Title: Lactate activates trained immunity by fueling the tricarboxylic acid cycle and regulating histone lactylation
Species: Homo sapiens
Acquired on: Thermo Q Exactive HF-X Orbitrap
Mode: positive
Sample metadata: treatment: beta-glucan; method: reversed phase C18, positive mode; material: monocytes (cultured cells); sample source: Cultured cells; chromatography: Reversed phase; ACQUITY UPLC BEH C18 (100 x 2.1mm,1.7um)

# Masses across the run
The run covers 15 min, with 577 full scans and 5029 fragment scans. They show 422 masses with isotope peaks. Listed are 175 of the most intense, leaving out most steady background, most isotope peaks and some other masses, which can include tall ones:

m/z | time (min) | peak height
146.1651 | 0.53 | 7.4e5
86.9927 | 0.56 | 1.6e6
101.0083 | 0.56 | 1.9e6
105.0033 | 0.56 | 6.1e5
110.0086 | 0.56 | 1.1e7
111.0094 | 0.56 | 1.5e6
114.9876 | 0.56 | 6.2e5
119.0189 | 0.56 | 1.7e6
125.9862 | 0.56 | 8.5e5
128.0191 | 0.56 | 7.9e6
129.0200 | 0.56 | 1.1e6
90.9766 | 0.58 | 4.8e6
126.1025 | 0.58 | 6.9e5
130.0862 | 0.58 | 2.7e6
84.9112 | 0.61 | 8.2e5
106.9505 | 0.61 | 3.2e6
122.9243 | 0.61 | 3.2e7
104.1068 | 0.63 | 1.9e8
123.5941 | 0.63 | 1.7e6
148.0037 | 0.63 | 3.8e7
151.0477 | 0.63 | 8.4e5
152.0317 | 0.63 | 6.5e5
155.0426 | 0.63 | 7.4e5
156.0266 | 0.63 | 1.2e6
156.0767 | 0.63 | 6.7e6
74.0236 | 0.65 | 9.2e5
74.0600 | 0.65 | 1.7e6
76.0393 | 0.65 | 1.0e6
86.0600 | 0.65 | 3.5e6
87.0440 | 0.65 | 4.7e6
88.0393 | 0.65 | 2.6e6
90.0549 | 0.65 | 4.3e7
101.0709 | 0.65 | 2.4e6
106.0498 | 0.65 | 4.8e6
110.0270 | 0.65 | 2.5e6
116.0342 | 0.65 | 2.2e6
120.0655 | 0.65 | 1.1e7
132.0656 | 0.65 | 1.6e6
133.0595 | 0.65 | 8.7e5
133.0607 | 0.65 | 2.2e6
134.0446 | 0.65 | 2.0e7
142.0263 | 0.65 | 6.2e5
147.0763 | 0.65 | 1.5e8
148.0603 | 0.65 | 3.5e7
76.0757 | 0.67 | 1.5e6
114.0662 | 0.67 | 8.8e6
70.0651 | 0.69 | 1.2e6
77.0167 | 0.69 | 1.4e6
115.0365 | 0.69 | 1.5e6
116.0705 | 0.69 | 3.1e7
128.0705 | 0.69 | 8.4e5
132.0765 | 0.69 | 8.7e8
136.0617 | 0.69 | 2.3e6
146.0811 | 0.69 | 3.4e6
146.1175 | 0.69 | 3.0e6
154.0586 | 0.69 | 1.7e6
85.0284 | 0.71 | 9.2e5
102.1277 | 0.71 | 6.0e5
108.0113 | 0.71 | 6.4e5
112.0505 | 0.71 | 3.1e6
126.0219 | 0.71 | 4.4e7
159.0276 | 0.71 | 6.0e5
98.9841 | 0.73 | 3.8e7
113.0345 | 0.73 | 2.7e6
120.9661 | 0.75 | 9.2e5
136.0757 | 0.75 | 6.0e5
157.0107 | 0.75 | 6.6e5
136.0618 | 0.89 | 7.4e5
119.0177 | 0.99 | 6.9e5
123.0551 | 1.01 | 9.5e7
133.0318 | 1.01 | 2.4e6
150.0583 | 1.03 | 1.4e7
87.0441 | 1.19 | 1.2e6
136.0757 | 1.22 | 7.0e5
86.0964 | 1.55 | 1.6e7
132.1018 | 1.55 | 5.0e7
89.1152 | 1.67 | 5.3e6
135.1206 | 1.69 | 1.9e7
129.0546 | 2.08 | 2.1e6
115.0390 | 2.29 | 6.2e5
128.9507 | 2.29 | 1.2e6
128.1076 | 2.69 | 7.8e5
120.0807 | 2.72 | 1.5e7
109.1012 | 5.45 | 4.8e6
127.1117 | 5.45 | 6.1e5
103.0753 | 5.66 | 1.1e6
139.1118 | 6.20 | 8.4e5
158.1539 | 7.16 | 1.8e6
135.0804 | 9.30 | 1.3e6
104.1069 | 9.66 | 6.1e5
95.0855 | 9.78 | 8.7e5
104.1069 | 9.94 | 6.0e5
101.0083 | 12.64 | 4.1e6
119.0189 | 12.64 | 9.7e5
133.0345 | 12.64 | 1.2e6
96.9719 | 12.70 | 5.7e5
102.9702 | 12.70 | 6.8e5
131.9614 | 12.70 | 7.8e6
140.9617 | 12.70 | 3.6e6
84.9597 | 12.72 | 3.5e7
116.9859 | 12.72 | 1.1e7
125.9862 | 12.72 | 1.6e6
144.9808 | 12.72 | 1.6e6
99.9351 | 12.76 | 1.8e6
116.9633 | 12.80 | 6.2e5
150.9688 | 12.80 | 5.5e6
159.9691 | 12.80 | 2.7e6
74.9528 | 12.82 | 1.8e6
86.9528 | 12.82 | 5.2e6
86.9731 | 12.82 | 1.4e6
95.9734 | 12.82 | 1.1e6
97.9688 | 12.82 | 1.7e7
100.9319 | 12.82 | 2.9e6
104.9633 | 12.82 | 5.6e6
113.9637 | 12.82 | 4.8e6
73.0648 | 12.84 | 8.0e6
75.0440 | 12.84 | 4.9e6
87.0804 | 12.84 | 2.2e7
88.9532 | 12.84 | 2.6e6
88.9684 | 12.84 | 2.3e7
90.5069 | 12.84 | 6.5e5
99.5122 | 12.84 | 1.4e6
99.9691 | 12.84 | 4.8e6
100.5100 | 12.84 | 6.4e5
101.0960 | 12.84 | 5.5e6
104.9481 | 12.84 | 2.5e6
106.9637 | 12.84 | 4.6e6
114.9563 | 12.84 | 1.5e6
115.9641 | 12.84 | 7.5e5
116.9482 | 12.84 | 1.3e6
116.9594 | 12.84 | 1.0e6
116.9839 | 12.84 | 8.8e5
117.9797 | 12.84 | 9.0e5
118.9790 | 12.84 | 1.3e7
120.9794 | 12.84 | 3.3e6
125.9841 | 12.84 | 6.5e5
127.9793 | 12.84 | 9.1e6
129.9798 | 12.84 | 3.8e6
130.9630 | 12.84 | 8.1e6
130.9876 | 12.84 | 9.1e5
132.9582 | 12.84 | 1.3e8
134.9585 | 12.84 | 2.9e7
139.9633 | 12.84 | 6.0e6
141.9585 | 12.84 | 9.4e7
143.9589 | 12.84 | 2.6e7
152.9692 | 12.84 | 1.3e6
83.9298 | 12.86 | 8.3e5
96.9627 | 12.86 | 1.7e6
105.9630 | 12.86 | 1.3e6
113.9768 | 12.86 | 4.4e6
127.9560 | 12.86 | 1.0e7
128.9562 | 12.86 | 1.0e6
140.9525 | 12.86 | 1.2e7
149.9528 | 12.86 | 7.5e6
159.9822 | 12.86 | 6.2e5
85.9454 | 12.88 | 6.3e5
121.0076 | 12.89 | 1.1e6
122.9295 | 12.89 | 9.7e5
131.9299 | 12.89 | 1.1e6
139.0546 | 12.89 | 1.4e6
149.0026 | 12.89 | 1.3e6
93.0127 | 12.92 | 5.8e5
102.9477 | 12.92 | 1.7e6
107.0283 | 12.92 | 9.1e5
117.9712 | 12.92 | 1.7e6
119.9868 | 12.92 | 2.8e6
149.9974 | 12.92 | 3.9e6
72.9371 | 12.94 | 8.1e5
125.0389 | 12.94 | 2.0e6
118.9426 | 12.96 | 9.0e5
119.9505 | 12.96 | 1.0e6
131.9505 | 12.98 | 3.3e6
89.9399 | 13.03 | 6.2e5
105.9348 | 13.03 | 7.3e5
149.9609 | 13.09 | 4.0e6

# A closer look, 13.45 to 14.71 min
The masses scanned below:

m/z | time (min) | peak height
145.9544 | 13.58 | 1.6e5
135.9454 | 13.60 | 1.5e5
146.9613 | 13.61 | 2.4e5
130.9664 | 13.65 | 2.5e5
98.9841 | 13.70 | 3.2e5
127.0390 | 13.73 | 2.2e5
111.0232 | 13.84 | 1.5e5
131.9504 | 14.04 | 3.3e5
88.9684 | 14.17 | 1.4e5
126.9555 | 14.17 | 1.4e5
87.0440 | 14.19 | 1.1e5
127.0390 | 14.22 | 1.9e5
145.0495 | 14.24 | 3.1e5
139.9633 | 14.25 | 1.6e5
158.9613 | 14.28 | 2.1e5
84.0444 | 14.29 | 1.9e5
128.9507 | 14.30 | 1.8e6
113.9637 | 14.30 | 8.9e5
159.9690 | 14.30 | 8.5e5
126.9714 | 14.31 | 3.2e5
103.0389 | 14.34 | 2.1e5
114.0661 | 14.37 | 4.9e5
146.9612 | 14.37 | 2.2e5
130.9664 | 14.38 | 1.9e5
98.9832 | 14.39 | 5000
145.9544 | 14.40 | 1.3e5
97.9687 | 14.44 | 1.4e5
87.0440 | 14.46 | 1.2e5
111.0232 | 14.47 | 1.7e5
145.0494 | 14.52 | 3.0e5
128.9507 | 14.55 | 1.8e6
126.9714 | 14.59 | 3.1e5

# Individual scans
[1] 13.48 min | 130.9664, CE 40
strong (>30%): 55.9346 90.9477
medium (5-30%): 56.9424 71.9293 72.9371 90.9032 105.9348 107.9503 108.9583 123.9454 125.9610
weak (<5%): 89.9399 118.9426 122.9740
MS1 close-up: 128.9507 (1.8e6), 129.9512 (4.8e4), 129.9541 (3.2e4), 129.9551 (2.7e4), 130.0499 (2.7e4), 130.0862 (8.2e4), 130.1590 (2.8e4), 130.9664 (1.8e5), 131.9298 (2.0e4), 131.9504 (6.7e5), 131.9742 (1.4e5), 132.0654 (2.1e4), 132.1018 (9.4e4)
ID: Likely inorganic or metal-containing ion.

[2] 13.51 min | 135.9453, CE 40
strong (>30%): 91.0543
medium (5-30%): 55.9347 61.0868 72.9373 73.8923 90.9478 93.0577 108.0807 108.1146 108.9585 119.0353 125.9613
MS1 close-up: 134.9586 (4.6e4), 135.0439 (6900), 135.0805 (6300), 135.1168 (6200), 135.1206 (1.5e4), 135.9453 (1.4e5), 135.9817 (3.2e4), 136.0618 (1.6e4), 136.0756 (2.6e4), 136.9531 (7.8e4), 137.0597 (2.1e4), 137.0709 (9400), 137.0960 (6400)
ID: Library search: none. No formula scored well.

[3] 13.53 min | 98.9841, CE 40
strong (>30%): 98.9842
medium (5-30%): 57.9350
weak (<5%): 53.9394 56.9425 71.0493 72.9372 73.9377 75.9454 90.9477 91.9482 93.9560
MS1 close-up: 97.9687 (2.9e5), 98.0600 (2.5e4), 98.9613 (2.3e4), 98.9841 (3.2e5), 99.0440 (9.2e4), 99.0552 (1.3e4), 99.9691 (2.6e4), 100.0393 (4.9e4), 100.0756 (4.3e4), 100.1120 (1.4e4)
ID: Likely inorganic or metal-containing ion.

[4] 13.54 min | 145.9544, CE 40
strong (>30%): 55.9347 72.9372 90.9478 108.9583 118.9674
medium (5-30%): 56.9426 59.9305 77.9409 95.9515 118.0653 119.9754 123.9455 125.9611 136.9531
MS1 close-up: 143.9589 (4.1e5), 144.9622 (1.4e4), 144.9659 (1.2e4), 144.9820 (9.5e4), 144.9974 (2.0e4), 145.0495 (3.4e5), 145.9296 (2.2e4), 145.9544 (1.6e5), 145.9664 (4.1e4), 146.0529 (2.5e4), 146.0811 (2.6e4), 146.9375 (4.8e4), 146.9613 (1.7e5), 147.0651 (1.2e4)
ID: Likely inorganic or metal-containing ion.

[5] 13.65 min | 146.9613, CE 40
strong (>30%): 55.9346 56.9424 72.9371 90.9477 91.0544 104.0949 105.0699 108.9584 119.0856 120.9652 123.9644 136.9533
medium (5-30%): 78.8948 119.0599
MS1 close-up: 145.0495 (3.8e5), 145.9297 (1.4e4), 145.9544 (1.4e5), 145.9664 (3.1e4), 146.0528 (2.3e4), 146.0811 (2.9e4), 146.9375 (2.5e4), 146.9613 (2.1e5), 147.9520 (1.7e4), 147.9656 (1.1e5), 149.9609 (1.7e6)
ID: Likely inorganic or metal-containing ion.

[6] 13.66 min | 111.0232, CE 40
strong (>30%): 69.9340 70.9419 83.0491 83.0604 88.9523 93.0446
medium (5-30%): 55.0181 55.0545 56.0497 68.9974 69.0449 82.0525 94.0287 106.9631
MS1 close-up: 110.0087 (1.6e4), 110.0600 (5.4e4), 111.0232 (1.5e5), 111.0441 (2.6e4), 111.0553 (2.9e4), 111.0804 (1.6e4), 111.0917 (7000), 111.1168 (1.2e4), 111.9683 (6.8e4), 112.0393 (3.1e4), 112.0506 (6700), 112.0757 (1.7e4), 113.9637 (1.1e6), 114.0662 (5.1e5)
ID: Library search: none. No formula scored well.

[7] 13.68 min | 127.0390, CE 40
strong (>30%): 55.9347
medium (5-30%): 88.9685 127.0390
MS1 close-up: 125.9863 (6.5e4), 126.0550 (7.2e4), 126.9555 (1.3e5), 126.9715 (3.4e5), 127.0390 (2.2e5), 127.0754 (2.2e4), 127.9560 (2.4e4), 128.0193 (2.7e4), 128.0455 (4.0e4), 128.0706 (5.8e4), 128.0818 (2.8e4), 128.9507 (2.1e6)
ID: Tentative composition C6H7O3+. Some main peaks are unassigned, so the spectrum may be mixed. The spectrum may be mixed.

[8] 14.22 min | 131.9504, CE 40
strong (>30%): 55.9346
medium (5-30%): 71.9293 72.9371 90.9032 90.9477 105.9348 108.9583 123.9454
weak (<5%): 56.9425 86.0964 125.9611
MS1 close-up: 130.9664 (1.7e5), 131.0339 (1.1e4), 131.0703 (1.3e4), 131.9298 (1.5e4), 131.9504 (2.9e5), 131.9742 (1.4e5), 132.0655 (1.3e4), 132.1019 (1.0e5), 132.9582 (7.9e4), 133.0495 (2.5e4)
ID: Likely inorganic or metal-containing ion.

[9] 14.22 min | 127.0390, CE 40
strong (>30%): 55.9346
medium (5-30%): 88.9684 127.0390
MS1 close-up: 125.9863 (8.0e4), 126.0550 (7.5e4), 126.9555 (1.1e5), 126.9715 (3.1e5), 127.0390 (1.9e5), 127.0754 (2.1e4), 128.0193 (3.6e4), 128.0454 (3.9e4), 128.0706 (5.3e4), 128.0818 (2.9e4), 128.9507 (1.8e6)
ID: Tentative composition C6H7O3+. Some main peaks are unassigned, so the spectrum may be mixed. The spectrum may be mixed.

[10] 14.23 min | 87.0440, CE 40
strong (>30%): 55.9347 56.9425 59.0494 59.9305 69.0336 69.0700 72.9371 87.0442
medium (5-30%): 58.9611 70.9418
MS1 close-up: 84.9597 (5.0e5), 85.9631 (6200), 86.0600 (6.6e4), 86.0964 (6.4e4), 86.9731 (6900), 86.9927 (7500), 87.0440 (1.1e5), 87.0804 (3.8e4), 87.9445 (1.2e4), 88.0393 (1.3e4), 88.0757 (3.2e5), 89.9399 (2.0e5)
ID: Ion C4H7O2+, likely [M+H]+ of C4H6O2; structure open. Some main peaks are unassigned, so the spectrum may be mixed.

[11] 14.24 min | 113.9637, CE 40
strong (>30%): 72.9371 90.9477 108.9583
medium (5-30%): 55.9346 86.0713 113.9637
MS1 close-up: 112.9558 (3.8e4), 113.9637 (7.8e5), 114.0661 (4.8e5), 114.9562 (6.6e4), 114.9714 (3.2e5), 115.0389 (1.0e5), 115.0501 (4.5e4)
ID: Likely inorganic or metal-containing ion.

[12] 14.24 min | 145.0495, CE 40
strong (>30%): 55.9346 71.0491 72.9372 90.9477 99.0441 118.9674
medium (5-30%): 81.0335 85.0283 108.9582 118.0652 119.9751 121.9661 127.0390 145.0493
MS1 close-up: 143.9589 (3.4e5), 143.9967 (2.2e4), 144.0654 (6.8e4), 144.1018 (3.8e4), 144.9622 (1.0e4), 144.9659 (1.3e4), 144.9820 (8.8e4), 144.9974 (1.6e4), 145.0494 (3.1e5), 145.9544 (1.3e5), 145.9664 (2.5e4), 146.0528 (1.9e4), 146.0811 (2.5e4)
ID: Tentative composition C6H9O4+. This ion alone may not settle the call. Some main peaks are unassigned, so the spectrum may be mixed.

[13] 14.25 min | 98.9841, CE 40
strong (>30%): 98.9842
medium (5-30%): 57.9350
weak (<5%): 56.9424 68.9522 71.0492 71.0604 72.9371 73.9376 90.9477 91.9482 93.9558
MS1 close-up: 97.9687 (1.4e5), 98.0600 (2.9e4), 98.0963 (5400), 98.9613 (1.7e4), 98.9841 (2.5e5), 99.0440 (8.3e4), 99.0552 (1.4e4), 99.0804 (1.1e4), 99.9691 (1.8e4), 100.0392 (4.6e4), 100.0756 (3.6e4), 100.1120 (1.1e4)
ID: Likely inorganic or metal-containing ion.

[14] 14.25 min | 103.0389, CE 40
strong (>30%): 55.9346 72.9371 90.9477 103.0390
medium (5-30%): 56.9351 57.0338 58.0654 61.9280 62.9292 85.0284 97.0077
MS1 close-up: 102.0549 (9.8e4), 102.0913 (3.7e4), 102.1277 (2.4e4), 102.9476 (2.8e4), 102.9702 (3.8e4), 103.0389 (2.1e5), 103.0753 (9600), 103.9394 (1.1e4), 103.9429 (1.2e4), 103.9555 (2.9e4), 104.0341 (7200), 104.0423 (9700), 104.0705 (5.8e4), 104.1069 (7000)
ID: Ion C4H7O3+, likely [M+H]+ of C4H6O3; structure open. Some main peaks are unassigned, so the spectrum may be mixed.

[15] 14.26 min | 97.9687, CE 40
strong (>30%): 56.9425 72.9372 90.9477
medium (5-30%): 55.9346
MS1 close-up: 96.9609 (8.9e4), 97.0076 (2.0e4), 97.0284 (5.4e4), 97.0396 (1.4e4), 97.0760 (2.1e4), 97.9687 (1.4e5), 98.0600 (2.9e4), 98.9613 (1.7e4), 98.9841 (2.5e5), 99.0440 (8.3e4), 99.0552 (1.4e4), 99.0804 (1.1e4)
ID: Likely inorganic or metal-containing ion.

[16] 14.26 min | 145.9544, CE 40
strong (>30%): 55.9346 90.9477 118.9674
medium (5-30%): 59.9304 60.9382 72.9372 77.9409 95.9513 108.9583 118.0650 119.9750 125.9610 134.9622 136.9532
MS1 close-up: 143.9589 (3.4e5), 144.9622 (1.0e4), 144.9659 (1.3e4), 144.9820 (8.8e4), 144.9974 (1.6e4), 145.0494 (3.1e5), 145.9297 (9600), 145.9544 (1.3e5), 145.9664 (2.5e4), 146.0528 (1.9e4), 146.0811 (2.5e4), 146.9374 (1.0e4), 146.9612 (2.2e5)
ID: Likely inorganic or metal-containing ion.

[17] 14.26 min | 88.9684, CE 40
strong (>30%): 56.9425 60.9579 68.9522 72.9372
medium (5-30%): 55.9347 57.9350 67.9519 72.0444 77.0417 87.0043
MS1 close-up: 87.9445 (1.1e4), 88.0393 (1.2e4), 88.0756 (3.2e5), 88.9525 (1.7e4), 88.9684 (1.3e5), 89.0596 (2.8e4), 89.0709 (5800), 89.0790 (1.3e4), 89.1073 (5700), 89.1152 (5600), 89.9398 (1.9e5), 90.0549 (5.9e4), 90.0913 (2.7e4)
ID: Likely inorganic or metal-containing ion.

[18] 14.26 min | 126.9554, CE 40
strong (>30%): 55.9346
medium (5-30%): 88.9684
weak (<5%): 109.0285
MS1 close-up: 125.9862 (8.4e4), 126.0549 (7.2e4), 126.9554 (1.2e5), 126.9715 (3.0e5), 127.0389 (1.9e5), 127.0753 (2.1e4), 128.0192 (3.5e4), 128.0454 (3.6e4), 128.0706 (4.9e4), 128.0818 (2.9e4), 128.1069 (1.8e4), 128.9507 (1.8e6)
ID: Likely inorganic or metal-containing ion. The spectrum may be mixed.

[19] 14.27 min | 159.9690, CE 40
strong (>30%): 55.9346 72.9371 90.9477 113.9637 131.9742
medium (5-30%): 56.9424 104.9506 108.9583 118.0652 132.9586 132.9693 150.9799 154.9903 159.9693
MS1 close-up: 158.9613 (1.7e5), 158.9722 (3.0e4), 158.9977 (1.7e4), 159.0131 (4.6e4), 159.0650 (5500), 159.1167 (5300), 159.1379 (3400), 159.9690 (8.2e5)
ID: Likely inorganic or metal-containing ion.

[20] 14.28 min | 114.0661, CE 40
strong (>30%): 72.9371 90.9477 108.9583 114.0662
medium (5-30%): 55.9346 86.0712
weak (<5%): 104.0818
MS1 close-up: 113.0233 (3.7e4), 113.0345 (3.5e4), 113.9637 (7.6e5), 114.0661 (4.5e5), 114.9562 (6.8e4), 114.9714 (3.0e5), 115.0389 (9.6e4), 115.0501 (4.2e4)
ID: Tentative composition C4H8N3O+. This spectrum alone may not be enough to confirm it. Some main peaks are unassigned, so the spectrum may be mixed. The spectrum may be mixed.

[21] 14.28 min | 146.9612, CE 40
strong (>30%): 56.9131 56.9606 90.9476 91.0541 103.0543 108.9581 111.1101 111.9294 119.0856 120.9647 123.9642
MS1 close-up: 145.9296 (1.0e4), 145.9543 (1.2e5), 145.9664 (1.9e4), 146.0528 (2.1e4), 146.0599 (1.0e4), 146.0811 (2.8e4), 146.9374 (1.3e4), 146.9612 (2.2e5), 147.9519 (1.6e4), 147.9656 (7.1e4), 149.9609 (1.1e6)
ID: Likely inorganic or metal-containing ion.

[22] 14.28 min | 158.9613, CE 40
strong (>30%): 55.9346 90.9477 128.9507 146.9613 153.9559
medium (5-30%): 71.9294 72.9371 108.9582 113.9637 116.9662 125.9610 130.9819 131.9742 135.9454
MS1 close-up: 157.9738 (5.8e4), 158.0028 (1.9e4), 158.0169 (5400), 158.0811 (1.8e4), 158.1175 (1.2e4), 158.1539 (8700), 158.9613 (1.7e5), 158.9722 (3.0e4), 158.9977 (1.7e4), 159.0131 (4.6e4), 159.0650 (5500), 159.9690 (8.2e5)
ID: Likely salt cluster ion.

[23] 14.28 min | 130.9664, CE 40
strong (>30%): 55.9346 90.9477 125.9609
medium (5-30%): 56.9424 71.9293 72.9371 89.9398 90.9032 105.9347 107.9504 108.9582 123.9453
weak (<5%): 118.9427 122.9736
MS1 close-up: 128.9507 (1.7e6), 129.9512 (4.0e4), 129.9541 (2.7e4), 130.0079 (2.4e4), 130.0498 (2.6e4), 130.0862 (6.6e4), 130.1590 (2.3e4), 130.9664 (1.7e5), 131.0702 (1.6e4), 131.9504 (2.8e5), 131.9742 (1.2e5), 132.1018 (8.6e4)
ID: Likely inorganic or metal-containing ion.

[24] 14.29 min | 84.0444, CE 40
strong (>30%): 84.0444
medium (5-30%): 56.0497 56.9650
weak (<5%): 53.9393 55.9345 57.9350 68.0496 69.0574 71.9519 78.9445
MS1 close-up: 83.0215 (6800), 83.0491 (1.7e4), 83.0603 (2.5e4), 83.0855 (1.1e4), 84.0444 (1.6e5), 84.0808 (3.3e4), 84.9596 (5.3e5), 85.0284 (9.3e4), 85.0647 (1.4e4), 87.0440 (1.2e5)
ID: Ion C4H6NO+, likely [M+H]+ of C4H5NO; structure open.
Annotated peaks: 84.0444 C4H6NO+ (precursor) | 56.0497 C3H6N+

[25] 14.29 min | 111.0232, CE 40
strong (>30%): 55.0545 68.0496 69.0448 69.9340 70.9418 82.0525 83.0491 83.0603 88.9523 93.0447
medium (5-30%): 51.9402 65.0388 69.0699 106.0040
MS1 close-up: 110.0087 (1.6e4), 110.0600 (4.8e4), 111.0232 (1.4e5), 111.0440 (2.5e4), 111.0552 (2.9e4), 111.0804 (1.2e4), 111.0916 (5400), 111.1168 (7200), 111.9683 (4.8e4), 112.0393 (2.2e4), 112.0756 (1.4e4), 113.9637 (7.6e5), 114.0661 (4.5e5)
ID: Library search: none. No formula scored well.

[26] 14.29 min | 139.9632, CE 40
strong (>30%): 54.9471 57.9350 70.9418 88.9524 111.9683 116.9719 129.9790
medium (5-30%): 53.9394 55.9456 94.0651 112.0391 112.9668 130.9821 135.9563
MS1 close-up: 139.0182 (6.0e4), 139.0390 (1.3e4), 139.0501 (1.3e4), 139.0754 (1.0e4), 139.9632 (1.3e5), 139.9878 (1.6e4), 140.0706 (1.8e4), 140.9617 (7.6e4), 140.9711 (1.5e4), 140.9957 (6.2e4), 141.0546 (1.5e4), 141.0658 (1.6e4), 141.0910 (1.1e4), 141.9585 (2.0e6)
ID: Likely inorganic or metal-containing ion.

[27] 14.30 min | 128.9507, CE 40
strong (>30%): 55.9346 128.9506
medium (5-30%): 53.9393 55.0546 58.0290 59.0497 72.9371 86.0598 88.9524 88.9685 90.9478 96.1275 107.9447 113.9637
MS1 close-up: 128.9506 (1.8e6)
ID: Likely inorganic or metal-containing ion.

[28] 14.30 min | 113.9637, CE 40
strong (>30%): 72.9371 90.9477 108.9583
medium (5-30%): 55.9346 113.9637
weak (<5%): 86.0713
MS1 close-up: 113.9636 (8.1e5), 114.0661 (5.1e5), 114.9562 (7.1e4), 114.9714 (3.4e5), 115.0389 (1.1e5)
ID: Likely inorganic or metal-containing ion.

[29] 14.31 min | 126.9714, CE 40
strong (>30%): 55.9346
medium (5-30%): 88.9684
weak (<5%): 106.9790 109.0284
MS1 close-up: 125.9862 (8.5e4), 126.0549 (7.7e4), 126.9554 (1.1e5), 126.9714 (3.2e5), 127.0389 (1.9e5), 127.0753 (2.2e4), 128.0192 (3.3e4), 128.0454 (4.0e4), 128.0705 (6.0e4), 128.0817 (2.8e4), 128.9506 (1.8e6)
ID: Likely inorganic or metal-containing ion. The spectrum may be mixed.

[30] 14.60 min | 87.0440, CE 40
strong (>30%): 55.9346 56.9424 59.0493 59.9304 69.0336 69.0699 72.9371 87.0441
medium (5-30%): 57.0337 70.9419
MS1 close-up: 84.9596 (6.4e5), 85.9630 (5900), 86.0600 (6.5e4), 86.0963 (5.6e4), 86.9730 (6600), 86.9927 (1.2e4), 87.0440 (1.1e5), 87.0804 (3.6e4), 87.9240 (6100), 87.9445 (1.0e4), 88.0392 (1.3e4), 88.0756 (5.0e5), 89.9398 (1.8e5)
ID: Ion C4H7O2+, likely [M+H]+ of C4H6O2; structure open.

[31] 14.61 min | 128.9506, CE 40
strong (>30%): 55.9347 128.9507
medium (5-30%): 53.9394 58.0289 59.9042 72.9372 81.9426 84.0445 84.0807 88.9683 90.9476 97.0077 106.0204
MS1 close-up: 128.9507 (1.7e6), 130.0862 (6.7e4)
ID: Likely inorganic or metal-containing ion.

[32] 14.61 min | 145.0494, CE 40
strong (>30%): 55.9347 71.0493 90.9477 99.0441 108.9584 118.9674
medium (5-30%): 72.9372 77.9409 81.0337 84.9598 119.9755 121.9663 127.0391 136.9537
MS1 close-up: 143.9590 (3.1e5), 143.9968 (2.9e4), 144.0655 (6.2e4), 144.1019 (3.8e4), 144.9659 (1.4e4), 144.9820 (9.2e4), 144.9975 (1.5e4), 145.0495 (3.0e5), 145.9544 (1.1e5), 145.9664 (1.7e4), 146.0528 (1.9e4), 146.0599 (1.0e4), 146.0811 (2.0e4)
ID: Tentative composition C6H9O4+. This ion alone may not settle the call. Some main peaks are unassigned, so the spectrum may be mixed.

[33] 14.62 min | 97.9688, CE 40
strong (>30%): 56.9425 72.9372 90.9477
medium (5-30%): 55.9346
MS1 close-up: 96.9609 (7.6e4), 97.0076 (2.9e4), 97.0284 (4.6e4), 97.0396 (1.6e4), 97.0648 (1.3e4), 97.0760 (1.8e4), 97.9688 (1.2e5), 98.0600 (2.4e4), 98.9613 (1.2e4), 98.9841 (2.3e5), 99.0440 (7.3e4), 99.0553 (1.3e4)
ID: Likely inorganic or metal-containing ion.

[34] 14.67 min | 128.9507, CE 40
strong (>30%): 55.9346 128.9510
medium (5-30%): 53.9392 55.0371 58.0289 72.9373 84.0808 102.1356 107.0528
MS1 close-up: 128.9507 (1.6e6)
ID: Likely inorganic or metal-containing ion.

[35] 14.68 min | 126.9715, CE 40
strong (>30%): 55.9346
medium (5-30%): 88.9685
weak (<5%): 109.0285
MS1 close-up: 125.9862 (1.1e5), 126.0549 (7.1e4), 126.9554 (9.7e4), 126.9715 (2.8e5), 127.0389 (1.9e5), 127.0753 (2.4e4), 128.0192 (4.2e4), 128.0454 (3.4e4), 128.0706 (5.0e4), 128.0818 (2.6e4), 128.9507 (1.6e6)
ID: Likely inorganic or metal-containing ion. The spectrum may be mixed.

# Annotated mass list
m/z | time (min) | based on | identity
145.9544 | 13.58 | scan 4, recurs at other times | probably an inorganic or metal-containing ion (perhaps background, or a peak's tail)
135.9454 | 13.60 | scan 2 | unknown
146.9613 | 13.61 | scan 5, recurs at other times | probably an inorganic or metal-containing ion (perhaps background, or a peak's tail)
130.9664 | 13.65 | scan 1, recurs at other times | probably an inorganic or metal-containing ion (perhaps background, or a peak's tail)
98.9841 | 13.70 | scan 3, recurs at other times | probably an inorganic or metal-containing ion (perhaps background, or a peak's tail)
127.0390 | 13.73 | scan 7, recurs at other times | tentatively C6H7O3+ (the spectrum may be mixed) (perhaps background, or a peak's tail)
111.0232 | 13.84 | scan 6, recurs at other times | unknown (perhaps background, or a peak's tail)
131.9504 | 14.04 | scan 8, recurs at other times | probably an inorganic or metal-containing ion (perhaps background, or a peak's tail)
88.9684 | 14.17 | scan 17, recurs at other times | probably an inorganic or metal-containing ion (perhaps background, or a peak's tail)
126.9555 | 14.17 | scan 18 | probably an inorganic or metal-containing ion
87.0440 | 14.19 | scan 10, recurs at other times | probably C4H6O2 [M+H]+ (the spectrum may be mixed) (perhaps background, or a peak's tail)
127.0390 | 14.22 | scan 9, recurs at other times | tentatively C6H7O3+ (the spectrum may be mixed) (perhaps background, or a peak's tail)
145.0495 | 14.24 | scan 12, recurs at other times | tentatively C6H9O4+ (the spectrum may be mixed) (perhaps background, or a peak's tail)
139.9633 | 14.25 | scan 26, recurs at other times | probably an inorganic or metal-containing ion (perhaps background, or a peak's tail)
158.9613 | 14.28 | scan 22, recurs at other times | probably a salt cluster ion (perhaps background, or a peak's tail)
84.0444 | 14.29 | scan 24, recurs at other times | probably C4H5NO [M+H]+ (perhaps background, or a peak's tail)
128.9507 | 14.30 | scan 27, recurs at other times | probably an inorganic or metal-containing ion (perhaps background, or a peak's tail)
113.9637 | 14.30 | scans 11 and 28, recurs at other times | probably an inorganic or metal-containing ion (perhaps background, or a peak's tail)
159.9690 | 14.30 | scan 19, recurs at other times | probably an inorganic or metal-containing ion (perhaps background, or a peak's tail)
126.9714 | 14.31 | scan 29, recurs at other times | probably an inorganic or metal-containing ion (perhaps background, or a peak's tail)
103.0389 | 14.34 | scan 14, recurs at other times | probably C4H6O3 [M+H]+ (the spectrum may be mixed) (perhaps background, or a peak's tail)
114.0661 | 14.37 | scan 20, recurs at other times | tentatively C4H8N3O+ (the spectrum may be mixed) (perhaps background, or a peak's tail)
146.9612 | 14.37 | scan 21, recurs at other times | probably an inorganic or metal-containing ion (perhaps background, or a peak's tail)
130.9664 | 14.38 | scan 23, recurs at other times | probably an inorganic or metal-containing ion (perhaps background, or a peak's tail)
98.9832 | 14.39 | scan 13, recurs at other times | probably an inorganic or metal-containing ion (perhaps background, or a peak's tail)
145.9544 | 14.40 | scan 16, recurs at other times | probably an inorganic or metal-containing ion (perhaps background, or a peak's tail)
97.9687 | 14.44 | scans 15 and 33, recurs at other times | probably an inorganic or metal-containing ion (perhaps background, or a peak's tail)
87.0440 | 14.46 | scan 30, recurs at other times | probably C4H6O2 [M+H]+ (perhaps background, or a peak's tail)
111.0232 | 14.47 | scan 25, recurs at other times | unknown (perhaps background, or a peak's tail)
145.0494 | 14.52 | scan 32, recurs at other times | tentatively C6H9O4+ (the spectrum may be mixed) (perhaps background, or a peak's tail)
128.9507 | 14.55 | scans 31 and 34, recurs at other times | probably an inorganic or metal-containing ion (perhaps background, or a peak's tail)
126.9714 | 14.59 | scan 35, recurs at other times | probably an inorganic or metal-containing ion (perhaps background, or a peak's tail)